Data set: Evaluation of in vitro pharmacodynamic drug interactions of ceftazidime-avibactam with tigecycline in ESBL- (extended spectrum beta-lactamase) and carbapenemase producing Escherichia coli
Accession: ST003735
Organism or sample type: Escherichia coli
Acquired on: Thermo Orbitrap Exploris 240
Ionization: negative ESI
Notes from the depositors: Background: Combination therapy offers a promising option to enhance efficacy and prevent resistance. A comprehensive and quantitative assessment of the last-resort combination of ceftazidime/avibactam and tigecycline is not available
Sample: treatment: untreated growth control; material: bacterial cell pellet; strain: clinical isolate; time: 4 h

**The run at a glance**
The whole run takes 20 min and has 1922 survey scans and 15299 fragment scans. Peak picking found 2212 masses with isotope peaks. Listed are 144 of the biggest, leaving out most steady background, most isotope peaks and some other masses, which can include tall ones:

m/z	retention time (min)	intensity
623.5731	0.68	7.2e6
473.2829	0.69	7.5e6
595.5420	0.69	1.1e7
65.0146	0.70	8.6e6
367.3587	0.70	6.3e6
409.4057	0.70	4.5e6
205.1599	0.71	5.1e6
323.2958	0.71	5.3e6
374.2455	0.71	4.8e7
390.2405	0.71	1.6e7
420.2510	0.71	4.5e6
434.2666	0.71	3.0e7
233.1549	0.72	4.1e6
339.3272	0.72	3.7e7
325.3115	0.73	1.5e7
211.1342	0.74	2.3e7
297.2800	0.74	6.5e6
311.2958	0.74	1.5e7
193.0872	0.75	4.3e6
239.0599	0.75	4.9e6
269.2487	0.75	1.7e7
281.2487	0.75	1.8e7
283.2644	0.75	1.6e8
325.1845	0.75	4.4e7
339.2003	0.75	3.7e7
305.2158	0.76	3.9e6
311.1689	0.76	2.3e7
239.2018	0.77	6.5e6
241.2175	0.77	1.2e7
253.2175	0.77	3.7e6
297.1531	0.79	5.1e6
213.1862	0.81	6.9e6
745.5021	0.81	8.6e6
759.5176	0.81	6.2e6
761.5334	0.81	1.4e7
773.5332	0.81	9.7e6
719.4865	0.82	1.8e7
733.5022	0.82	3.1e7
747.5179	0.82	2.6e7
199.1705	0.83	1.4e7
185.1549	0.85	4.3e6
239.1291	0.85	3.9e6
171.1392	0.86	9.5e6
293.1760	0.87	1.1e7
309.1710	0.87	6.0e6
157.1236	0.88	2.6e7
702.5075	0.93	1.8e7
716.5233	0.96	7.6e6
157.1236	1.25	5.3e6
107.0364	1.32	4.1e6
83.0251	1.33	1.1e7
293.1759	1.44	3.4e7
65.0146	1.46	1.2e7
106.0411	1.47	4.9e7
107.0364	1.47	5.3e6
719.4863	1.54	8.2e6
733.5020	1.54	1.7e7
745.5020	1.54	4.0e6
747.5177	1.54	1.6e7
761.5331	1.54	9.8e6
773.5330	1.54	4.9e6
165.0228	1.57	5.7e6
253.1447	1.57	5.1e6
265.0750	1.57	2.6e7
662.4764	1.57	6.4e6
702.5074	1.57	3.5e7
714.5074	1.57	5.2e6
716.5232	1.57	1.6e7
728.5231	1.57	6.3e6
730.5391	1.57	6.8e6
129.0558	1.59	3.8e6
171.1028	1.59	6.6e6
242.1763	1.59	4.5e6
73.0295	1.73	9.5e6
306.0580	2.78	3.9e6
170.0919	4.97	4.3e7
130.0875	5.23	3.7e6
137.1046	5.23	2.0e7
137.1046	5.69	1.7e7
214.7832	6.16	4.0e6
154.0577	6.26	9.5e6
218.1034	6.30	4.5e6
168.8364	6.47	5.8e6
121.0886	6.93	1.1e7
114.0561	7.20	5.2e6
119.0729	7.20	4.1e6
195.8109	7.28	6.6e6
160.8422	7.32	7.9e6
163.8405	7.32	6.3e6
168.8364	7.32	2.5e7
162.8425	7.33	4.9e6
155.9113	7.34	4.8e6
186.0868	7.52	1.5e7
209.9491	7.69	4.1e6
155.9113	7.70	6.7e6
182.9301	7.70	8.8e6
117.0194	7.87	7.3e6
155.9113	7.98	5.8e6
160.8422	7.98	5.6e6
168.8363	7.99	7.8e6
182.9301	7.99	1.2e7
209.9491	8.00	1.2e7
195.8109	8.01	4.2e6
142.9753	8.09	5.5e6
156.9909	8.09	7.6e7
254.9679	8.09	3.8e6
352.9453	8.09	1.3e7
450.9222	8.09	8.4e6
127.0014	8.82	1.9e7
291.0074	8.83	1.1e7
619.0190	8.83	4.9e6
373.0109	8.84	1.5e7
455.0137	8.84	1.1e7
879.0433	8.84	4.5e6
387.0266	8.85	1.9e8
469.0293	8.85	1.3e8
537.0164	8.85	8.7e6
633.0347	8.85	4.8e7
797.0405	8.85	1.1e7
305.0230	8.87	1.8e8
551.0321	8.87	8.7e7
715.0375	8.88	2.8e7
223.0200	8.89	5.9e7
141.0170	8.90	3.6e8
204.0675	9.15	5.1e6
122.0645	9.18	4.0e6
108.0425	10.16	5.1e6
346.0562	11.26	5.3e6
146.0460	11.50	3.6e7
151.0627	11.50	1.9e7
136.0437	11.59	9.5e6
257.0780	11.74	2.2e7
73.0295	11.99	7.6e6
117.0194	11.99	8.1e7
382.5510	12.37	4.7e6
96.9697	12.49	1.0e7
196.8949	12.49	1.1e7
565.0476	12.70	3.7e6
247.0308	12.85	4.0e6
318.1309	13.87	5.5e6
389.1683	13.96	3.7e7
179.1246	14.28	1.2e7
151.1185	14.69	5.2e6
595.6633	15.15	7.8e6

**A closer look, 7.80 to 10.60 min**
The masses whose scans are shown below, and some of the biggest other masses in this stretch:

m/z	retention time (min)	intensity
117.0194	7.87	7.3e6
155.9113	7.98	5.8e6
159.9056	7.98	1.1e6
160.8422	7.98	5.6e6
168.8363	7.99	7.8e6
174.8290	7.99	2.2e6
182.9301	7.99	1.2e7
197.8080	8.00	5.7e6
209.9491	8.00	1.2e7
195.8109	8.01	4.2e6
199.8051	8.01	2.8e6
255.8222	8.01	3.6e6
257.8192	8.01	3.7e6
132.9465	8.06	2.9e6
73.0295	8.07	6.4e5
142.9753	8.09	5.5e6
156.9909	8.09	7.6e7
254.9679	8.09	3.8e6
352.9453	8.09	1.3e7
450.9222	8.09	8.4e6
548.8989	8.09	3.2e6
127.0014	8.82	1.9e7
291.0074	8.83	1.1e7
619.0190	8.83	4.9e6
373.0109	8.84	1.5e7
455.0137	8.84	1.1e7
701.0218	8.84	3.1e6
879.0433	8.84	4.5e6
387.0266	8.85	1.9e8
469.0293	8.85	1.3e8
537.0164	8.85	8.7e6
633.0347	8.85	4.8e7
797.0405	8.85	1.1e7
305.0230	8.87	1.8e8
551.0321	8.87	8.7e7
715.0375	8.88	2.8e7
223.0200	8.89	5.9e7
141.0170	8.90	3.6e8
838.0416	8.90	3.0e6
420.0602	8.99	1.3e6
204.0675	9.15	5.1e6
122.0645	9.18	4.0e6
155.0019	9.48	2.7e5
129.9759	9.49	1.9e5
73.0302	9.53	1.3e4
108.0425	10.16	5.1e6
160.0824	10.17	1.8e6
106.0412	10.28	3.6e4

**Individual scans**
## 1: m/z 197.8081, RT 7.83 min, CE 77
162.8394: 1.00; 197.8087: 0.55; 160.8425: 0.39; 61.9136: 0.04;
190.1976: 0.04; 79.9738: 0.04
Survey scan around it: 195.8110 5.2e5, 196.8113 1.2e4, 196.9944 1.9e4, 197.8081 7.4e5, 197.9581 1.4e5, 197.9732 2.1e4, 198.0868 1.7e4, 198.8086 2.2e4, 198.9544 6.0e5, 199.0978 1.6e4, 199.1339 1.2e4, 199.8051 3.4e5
Reads as inorganic or metal-containing ion. Confidence 0.65.

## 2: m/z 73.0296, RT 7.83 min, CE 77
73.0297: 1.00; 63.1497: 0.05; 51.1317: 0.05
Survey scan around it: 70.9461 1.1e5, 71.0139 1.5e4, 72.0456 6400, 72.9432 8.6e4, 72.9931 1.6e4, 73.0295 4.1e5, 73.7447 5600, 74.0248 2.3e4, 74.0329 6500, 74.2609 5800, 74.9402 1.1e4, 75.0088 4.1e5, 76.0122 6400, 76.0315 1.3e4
Composition C3H5O2-; not identified further. A better scan would help confirm this.

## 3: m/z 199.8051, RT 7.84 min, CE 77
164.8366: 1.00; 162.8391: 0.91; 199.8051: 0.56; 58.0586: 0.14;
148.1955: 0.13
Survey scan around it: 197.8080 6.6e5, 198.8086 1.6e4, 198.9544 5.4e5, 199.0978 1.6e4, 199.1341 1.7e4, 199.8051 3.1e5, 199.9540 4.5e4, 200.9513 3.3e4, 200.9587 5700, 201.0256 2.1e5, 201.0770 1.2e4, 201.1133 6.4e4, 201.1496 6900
Reads as inorganic or metal-containing ion. Confidence 0.65.

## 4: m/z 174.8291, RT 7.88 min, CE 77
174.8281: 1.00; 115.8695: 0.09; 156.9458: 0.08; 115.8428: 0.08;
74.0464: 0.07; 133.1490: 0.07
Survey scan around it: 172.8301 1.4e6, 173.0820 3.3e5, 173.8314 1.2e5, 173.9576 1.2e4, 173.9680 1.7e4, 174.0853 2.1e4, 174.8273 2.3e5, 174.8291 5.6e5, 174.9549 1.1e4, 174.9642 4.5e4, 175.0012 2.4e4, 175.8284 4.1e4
Reads as inorganic or metal-containing ion. Confidence 0.65.

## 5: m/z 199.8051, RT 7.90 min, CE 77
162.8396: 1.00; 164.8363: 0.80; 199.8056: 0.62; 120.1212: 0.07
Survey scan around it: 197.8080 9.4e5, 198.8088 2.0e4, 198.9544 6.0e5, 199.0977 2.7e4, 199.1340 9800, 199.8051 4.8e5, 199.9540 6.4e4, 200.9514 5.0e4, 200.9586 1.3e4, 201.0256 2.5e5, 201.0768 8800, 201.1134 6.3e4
Reads as inorganic or metal-containing ion. A better scan would help confirm this. Confidence 0.78.

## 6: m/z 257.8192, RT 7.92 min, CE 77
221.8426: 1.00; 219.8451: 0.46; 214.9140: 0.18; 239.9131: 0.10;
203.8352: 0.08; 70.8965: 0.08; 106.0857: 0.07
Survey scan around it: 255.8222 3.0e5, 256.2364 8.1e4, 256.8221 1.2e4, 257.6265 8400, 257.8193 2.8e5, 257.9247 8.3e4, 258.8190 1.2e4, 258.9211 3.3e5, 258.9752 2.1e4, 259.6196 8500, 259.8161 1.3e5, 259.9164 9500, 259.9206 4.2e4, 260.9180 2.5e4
Reads as inorganic or metal-containing ion. Confidence 0.80.

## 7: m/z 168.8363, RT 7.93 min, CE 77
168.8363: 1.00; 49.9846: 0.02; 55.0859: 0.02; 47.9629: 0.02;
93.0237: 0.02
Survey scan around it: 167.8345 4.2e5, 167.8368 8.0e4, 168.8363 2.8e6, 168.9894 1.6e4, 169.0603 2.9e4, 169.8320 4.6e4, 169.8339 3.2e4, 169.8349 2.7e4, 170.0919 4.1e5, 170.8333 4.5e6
Reads as inorganic or metal-containing ion. A better scan would help confirm this. Confidence 0.78.

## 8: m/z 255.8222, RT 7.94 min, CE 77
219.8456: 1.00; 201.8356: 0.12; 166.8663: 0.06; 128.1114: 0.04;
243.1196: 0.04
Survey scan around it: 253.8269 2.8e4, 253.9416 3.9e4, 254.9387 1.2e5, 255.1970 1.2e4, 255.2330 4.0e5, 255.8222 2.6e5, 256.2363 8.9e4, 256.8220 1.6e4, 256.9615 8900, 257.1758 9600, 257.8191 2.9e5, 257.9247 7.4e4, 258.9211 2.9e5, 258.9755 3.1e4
Reads as inorganic or metal-containing ion. Confidence 0.65.

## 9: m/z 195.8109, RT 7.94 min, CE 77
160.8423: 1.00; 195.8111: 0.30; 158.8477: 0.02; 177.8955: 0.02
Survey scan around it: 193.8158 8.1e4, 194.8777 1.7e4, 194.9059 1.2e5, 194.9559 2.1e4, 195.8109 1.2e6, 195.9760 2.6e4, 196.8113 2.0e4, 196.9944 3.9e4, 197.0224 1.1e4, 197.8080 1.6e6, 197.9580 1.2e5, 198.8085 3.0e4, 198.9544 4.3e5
Reads as inorganic or metal-containing ion. A better scan would help confirm this. Confidence 0.78.

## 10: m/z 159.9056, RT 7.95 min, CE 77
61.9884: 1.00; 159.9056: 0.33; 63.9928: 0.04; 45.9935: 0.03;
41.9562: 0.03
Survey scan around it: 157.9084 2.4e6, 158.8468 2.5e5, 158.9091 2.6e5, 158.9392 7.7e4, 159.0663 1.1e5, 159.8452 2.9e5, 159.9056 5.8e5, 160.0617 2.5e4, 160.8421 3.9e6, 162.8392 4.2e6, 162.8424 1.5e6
Reads as inorganic or metal-containing ion. A better scan would help confirm this. Confidence 0.78.

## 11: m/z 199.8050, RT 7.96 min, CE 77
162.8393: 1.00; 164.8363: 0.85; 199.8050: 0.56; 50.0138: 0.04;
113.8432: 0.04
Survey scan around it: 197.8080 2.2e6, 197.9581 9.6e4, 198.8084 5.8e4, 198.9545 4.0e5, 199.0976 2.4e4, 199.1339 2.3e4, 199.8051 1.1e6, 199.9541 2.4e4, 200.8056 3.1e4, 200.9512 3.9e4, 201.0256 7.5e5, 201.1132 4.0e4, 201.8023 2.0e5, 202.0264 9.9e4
Reads as inorganic or metal-containing ion. Confidence 0.65.

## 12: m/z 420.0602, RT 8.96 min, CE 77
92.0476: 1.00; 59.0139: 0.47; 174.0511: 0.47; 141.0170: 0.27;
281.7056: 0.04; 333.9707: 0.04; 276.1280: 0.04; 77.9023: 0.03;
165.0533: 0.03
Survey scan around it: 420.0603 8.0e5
Candidate ion formulas, none certain: C20H14F3NO4P-, score 0.90. The first would be C20H15F3NO4P as [M-H]-.

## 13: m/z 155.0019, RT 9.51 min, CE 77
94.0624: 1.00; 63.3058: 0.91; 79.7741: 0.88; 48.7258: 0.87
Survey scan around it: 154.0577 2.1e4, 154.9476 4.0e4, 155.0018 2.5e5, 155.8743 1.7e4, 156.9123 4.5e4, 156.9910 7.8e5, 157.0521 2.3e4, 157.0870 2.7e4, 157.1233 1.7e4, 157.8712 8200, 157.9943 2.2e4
Best ion formula, uncertain: C3H7O5S-. A better scan would help confirm this. Some main peaks are unassigned, so the spectrum may be mixed.

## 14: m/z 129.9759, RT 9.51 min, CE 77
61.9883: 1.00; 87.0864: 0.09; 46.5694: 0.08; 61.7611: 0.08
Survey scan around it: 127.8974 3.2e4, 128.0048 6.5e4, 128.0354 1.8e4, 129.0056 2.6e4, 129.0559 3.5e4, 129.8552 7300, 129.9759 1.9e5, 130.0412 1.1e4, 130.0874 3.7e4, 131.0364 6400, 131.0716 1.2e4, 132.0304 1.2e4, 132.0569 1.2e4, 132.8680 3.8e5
Reads as salt cluster ion (CHNO5Na-). A better scan would help confirm this. Confidence 0.95.

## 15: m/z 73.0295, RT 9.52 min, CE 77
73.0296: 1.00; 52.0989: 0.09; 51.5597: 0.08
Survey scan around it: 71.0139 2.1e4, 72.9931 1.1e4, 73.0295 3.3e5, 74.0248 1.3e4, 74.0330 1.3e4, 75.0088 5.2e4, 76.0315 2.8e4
Best ion formula, uncertain: C3H5O2-. A better scan would help confirm this.

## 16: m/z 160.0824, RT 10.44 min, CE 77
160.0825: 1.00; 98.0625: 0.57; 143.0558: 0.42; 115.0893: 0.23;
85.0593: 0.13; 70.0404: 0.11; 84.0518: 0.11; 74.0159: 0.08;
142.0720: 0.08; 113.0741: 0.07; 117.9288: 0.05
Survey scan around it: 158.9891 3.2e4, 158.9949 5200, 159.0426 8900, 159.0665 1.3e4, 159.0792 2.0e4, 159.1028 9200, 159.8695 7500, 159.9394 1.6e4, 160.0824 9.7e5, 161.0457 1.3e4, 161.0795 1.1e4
Mass differences fit NH3 to 143.0558, H2O to 142.0720.

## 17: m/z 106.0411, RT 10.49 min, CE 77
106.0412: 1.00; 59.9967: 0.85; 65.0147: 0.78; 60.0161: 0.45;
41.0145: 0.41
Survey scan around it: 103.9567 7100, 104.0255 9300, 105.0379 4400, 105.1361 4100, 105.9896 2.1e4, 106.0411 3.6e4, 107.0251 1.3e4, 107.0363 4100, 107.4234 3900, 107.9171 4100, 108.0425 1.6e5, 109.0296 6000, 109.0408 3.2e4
C5H4N3-; most likely C5H5N3 as [M-H]-. No structure assigned.

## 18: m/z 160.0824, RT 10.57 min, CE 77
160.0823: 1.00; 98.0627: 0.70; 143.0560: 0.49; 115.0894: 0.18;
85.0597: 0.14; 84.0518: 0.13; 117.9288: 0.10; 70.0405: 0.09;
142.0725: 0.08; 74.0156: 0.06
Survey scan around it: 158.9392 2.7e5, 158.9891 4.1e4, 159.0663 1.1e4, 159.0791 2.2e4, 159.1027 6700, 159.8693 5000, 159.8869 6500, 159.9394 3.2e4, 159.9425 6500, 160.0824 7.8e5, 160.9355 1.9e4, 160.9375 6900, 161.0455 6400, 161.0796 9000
Mass differences fit NH3 to 143.0560, H2O to 142.0725.

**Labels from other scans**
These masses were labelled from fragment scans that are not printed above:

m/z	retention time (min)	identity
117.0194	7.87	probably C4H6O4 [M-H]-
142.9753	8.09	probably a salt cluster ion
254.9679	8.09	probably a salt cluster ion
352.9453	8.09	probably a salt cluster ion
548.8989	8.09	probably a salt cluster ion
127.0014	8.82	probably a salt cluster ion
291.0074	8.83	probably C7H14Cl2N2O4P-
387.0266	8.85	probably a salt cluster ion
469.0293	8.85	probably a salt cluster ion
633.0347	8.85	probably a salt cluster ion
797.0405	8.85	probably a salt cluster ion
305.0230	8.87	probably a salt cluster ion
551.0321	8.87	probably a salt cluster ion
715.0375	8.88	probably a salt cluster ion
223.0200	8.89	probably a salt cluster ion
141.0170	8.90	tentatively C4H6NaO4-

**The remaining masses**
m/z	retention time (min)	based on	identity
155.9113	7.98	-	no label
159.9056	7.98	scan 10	probably an inorganic or metal-containing ion
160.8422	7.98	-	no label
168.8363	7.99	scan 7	probably an inorganic or metal-containing ion
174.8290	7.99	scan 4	probably an inorganic or metal-containing ion
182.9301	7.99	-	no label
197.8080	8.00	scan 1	probably an inorganic or metal-containing ion
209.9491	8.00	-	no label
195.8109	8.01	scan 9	probably an inorganic or metal-containing ion
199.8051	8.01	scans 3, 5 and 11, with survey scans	probably an isotope peak of 197.8080
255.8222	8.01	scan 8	probably an inorganic or metal-containing ion
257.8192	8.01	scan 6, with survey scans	probably an isotope peak of 255.8222
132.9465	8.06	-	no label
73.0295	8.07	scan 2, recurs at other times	probably C3H5O2- (perhaps background, or a peak's tail)
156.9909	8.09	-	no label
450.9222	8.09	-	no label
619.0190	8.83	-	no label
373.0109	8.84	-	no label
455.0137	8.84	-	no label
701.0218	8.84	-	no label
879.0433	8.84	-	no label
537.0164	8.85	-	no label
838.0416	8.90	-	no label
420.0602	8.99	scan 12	no label
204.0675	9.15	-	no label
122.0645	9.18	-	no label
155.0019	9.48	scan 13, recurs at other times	tentatively C3H7O5S- (the spectrum may be mixed) (perhaps background, or a peak's tail)
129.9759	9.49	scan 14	probably a salt cluster ion
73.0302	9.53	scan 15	tentatively C3H5O2-
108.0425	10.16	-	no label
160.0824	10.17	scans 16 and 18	no label
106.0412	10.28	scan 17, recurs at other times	probably C5H5N3 [M-H]- (perhaps background, or a peak's tail)